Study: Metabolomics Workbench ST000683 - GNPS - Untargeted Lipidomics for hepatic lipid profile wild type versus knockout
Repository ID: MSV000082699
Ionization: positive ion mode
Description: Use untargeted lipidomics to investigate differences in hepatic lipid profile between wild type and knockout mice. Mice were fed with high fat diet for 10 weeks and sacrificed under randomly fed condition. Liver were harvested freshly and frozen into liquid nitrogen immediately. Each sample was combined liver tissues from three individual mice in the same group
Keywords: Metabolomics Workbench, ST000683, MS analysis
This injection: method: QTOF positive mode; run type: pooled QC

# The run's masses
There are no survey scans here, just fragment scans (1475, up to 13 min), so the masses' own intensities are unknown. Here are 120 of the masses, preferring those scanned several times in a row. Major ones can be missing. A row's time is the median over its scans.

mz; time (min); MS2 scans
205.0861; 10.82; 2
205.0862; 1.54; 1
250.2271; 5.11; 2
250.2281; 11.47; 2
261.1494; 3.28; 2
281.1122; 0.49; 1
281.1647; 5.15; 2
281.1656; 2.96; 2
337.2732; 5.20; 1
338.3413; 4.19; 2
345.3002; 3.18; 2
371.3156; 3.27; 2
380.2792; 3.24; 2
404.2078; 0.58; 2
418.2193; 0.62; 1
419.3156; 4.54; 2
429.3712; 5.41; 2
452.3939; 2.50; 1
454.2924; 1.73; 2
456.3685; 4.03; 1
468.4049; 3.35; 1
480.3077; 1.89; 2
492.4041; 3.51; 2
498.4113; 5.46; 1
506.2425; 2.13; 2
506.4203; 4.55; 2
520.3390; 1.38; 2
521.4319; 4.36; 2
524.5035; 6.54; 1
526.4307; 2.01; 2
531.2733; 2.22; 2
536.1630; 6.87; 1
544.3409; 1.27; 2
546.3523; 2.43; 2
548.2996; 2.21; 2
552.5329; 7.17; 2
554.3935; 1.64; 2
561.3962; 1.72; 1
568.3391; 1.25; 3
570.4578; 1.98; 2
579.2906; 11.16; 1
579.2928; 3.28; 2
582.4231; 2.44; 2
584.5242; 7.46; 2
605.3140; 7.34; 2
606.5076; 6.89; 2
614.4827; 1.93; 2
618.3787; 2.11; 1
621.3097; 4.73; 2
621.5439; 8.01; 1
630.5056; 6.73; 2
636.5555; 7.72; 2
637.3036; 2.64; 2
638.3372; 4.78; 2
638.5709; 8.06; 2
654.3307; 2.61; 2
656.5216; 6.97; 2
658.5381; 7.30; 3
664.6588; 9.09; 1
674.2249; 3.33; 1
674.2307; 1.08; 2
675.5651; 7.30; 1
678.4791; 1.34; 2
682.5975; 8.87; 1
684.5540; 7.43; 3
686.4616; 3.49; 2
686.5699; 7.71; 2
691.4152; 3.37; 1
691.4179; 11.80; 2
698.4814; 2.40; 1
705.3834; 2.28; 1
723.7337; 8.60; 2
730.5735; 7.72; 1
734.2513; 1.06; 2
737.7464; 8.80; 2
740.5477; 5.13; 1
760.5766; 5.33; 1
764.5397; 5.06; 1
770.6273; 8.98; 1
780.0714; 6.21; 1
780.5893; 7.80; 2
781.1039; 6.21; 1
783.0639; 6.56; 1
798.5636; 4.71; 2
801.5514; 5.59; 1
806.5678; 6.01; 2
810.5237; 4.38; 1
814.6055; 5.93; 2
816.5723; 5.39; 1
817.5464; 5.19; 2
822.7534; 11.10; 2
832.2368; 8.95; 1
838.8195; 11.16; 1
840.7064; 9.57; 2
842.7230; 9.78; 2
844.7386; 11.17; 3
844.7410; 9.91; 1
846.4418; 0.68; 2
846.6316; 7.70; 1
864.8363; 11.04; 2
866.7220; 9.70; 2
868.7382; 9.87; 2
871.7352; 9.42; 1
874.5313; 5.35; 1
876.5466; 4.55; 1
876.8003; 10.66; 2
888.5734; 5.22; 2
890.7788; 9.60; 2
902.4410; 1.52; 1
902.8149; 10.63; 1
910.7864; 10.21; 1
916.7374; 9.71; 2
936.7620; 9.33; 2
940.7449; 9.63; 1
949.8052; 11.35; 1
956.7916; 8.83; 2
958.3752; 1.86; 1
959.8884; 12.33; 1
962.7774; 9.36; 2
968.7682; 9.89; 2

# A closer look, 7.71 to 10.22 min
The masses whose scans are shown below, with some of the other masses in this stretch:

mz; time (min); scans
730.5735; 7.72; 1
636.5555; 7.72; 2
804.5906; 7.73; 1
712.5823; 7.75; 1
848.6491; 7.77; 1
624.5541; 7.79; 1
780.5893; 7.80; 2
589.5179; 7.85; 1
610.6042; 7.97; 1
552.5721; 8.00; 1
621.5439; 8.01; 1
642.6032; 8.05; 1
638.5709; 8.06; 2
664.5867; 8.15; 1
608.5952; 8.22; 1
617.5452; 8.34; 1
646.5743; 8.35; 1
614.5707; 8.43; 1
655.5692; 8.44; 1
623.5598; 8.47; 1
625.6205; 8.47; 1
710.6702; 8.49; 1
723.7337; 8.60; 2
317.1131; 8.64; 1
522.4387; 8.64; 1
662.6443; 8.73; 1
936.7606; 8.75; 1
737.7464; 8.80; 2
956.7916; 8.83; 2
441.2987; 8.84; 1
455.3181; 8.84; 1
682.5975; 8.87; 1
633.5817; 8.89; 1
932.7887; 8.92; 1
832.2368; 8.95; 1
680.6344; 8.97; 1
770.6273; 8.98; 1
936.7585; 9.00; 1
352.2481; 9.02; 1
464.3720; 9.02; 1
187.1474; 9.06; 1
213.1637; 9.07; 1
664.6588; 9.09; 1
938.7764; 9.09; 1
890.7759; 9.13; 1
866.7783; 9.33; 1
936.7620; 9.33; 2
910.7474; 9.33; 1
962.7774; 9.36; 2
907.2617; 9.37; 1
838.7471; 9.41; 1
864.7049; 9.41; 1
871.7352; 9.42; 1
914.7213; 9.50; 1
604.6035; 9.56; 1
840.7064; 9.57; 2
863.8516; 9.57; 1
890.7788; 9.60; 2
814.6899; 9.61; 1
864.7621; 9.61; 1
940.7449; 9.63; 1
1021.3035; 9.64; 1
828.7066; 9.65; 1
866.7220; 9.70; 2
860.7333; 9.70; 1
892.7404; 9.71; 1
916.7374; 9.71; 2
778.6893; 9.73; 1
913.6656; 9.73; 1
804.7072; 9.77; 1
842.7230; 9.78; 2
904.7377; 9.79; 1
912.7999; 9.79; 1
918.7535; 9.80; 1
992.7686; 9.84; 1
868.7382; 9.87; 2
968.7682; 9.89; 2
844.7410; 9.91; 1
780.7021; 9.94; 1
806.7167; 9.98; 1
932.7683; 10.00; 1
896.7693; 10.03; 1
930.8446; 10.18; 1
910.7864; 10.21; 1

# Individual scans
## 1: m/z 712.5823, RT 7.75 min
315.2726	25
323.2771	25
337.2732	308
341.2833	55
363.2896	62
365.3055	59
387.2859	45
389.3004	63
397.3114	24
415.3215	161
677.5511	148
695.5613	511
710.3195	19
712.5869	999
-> Fragment formulas: 695.5613 C45H75O5+, 677.5511 C45H73O4+, 415.3215 C27H43O3+, 337.2732 C21H37O3+. Lipid: DG 18:2_24:5 (C45H74O5, [M+NH4]+). Chain lengths come from the fragments; sn-positions and double-bond positions are open.

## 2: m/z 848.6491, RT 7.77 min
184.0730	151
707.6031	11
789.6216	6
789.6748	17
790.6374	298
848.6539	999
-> ether phosphatidylcholine; PC O-42:6; C50H90NO7P; [M+H]+.

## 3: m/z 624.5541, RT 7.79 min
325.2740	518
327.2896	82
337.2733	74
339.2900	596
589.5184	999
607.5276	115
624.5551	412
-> DG 17:1_18:1, C38H70O5, [M+NH4]+; diacylglycerol by its class-specific fragments.

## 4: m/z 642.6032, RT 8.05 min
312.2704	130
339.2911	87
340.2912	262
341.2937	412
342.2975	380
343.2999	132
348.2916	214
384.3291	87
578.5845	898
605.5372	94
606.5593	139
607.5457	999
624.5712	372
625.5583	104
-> Best ion formula, uncertain: C39H80NO5+.

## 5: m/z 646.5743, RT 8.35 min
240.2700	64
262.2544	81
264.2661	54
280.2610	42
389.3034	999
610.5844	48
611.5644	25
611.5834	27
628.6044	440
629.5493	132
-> Neutral losses: NH3 to 629.5493. Assigned ions: 629.5493 C41H73O4+, 389.3034 C25H41O3+, 262.2544 C18H32N+, 240.2700 C16H34N+. Best ion formula, uncertain: C41H76NO4+.

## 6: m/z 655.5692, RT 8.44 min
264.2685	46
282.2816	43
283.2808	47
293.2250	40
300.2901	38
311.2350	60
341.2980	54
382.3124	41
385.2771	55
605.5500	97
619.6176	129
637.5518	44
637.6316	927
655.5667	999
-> Best ion formula, uncertain: C39H76NO6+. What was isolated is the M+1 isotope of that ion.

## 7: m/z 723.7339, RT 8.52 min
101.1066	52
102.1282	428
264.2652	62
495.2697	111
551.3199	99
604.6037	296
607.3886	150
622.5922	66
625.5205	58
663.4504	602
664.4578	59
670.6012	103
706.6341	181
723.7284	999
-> Small ions: 102.1282 C6H16N+, 101.1066 C5H13N2+. Formula: undetermined. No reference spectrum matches.

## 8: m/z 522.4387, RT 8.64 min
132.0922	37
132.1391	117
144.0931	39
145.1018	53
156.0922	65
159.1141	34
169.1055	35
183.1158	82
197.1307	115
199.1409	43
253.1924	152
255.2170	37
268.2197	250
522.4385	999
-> Small ions: 145.1018 C11H13+, 132.1391 C7H18NO+. Formula: undetermined. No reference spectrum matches.

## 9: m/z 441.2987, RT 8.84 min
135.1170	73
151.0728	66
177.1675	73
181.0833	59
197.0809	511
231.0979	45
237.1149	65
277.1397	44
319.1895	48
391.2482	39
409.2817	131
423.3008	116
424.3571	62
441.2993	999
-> Small ions: 135.1170 C10H15+. Formula: undetermined. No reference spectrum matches.

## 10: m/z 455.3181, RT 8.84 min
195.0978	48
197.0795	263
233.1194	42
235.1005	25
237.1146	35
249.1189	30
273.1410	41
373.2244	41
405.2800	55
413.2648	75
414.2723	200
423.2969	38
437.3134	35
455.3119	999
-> Formula: undetermined. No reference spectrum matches.

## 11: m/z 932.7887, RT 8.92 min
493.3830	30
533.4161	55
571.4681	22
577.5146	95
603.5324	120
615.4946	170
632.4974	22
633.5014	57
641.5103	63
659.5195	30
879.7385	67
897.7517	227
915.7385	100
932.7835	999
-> Neutral losses: H2O + NH3 to 897.7517. Formula: undetermined. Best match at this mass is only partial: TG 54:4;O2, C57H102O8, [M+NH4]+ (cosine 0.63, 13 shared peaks).

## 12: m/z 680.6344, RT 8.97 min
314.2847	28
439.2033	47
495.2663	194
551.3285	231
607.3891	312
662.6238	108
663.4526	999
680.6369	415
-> Neutral losses: H2O to 662.6238. Best ion formula, uncertain: C43H84NO4+. What was isolated is the M+2 isotope of that ion.

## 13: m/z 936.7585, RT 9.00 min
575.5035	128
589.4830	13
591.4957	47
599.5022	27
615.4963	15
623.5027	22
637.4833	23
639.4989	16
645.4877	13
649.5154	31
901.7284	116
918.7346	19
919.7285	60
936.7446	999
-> Best ion formula, uncertain: C57H103NNaO7+. Another ion of the same compound would help confirm this.

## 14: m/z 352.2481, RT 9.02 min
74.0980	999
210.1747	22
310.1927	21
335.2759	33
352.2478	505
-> Best ion formula, uncertain: C20H34NO4+. This spectrum alone may not be enough to confirm it.

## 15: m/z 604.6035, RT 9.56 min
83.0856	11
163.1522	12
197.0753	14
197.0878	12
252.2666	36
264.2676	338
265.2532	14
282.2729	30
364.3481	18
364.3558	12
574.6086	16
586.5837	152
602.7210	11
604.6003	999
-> Level 3: Cer 18:1;O2/22:0 | C40H79NO3 | [M+H-H2O]+.

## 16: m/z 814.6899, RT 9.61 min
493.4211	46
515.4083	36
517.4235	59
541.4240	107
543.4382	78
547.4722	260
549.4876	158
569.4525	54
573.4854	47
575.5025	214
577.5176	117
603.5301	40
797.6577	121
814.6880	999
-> Peaks explained: 575.5025 C37H67O4+, 549.4876 C35H65O4+, 547.4722 C35H63O4+. Composition C51H92NO6+; not identified further. Likely class: Glycerolipids.

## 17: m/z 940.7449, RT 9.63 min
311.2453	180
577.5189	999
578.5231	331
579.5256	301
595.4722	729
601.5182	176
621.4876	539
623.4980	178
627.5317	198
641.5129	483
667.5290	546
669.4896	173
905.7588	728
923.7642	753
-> Assigned ions: 667.5290 C43H71O5+, 595.4722 C39H63O4+, 577.5189 C37H69O4+. Ion C61H98NO6+, likely [M+NH4]+ of C61H94O6; structure open. Likely class: Glycerolipids.

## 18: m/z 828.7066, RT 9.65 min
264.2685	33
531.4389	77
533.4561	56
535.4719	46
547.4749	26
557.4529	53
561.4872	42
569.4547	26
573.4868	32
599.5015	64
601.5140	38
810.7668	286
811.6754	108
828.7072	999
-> Level 3: TG 49:5 | C52H90O6 | [M+NH4]+.

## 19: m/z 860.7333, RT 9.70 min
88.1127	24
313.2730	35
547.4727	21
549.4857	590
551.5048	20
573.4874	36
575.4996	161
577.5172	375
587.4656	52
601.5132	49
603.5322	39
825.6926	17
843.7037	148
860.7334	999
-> Fragment formulas: 577.5172 C37H69O4+, 549.4857 C35H65O4+. Ion C53H98NO7+, likely [M+NH4]+ of C53H94O7; structure open.

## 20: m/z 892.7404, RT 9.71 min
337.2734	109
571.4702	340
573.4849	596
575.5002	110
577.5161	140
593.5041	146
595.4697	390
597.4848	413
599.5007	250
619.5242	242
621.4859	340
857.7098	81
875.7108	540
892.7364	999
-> Composition C57H98NO6+; not identified further.

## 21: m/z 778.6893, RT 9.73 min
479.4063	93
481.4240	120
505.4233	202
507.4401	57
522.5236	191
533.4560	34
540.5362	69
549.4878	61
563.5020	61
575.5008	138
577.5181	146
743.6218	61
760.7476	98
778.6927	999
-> Composition C48H92NO6+; not identified further. Likely class: Glycerolipids.

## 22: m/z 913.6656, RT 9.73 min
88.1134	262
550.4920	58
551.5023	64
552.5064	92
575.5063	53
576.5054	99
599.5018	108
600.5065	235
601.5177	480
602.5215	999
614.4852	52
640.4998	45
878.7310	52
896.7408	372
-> Best ion formula, uncertain: C57H94KO6+.

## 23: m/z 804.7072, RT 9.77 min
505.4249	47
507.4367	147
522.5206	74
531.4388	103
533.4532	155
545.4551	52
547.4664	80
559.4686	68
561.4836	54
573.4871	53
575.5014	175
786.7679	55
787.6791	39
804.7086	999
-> Level 3: TG 47:3 | C50H90O6 | [M+NH4]+.

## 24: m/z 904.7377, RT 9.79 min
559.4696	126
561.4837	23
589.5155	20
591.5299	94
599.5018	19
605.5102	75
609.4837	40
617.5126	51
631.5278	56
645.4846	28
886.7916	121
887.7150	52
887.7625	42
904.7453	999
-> Peaks explained: 887.7150 C58H95O6+, 645.4846 C43H65O4+, 631.5278 C40H71O5+, 617.5126 C39H69O5+, 599.5018 C39H67O4+, 559.4696 C36H63O4+. Lipid: TG 55:9 (C58H94O6, [M+NH4]+).

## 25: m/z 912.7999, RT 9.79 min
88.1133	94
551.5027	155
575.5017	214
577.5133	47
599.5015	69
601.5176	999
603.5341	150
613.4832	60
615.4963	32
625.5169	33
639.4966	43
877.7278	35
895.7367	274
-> Fragments: 603.5341 C39H71O4+, 601.5176 C39H69O4+, 575.5017 C37H67O4+, 551.5027 C35H67O4+. Lipid: TG 55:5 (C58H102O6, [M+NH4]+).

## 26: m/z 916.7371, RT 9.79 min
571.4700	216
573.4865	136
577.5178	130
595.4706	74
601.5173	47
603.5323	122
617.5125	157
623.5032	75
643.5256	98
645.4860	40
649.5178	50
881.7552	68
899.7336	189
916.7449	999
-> Fragment formulas: 617.5125 C39H69O5+, 571.4700 C37H63O4+. Composition C59H98NO6+; not identified further.

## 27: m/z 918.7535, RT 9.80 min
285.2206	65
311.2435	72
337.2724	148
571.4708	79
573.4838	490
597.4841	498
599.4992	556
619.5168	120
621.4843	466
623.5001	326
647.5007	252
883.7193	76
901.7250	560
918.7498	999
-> Neutral losses: H2O + NH3 to 883.7193. Composition C59H100NO6+; not identified further. A better scan would help confirm this.

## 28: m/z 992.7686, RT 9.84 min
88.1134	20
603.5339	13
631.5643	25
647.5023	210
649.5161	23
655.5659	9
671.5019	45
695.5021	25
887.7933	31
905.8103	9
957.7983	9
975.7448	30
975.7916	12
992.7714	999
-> [M+NH4]+ of TG 62:14, C65H98O6 (rule-based lipid annotation).

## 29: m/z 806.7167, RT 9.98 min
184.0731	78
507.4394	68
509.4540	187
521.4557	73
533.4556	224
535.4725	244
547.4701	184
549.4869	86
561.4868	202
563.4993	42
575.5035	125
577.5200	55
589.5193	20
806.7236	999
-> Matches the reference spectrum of TG 47:2: C50H92O6, ion [M+NH4]+. Compound class: triacylglycerol.

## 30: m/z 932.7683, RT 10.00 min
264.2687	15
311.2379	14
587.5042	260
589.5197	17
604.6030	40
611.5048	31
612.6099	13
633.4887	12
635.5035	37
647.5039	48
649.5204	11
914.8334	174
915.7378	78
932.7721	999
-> Fragment formulas: 647.5039 C43H67O4+, 635.5035 C42H67O4+, 611.5048 C40H67O4+, 604.6030 C40H78NO2+, 589.5197 C38H69O4+, 587.5042 C38H67O4+. Level 3: TG 57:9 | C60H98O6 | [M+NH4]+.

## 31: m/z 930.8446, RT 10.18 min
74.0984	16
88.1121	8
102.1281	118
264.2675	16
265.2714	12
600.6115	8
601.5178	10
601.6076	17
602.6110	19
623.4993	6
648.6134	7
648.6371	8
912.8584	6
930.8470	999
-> Small ions: 102.1281 C6H16N+, 88.1121 C5H14N+. Formula: undetermined. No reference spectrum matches.

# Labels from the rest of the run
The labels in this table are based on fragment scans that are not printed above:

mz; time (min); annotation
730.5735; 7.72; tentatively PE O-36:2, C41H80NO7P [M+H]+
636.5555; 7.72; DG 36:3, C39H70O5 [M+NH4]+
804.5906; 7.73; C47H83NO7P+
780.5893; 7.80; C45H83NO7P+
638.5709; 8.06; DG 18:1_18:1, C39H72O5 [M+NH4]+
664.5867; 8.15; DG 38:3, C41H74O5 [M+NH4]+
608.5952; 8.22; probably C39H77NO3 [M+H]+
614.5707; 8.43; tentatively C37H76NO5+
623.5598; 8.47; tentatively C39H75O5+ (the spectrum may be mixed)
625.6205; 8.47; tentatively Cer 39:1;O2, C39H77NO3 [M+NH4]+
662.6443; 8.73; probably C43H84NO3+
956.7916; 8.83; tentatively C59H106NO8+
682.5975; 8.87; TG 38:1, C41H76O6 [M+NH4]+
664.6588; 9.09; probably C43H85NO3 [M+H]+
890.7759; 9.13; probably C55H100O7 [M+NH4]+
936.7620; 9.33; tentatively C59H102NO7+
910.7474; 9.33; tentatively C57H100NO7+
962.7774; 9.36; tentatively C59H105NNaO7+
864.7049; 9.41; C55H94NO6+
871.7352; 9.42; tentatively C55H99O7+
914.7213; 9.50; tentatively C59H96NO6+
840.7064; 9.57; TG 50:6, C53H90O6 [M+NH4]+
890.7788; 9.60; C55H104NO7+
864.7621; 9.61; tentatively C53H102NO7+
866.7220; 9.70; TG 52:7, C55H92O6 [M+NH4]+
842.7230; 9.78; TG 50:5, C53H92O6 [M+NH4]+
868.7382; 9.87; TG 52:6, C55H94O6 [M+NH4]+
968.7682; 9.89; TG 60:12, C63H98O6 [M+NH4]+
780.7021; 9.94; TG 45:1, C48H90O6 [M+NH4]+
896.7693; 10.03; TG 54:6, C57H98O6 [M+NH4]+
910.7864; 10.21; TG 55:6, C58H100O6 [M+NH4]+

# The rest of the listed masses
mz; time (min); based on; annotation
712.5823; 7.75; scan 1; DG 18:2_24:5, C45H74O5 [M+NH4]+
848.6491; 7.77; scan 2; PC O-42:6, C50H90NO7P [M+H]+
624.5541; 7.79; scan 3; DG 17:1_18:1, C38H70O5 [M+NH4]+
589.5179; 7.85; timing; probably [M+H-H2O]+ of the molecule that gives 624.5541 (DG 17:1_18:1)
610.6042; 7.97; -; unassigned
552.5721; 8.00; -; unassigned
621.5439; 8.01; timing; probably [M+H]+ of the molecule that gives 638.5709 (DG 18:1_18:1)
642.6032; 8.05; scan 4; tentatively C39H80NO5+
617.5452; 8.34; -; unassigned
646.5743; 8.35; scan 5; tentatively C41H76NO4+
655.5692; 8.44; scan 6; perhaps an isotope peak of C39H76NO6+
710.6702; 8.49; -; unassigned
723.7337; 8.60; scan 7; unassigned
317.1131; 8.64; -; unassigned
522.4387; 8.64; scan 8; unassigned
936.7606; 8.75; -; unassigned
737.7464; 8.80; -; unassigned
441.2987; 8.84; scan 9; unassigned
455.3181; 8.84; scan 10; unassigned
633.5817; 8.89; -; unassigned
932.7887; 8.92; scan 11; unassigned
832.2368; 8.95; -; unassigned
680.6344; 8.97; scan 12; perhaps an isotope peak of C43H84NO4+
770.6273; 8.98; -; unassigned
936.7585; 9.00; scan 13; tentatively C57H103NNaO7+
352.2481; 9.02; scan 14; tentatively C20H34NO4+
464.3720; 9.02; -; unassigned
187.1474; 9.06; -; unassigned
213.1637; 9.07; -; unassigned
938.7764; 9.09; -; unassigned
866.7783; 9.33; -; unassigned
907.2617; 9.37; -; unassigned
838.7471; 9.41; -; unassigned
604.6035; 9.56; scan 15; Cer 18:1;O2/22:0, C40H79NO3 [M+H-H2O]+
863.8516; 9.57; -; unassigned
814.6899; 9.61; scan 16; C51H92NO6+
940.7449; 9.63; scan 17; probably C61H94O6 [M+NH4]+
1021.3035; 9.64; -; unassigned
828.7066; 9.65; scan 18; TG 49:5, C52H90O6 [M+NH4]+
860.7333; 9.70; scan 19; probably C53H94O7 [M+NH4]+
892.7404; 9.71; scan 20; C57H98NO6+
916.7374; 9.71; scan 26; C59H98NO6+
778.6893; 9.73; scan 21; C48H92NO6+
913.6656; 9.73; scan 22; tentatively C57H94KO6+
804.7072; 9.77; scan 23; TG 47:3, C50H90O6 [M+NH4]+
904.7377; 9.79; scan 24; TG 55:9, C58H94O6 [M+NH4]+
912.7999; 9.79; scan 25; TG 55:5, C58H102O6 [M+NH4]+
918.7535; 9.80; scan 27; probably C59H100NO6+
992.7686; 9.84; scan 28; TG 62:14, C65H98O6 [M+NH4]+
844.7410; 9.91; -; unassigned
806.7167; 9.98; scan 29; putatively TG 47:2, C50H92O6 [M+NH4]+
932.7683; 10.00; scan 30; TG 57:9, C60H98O6 [M+NH4]+
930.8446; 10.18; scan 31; unassigned

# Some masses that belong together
- At 7.79 min, 2 masses probably come from one molecule, DG 17:1_18:1 (C38H70O5): 624.5541 [M+NH4]+ and 589.5179 [M+H-H2O]+.
- At 8.06 min, 2 masses probably come from one molecule, DG 18:1_18:1 (C39H72O5): 638.5709 [M+NH4]+ and 621.5439 [M+H]+.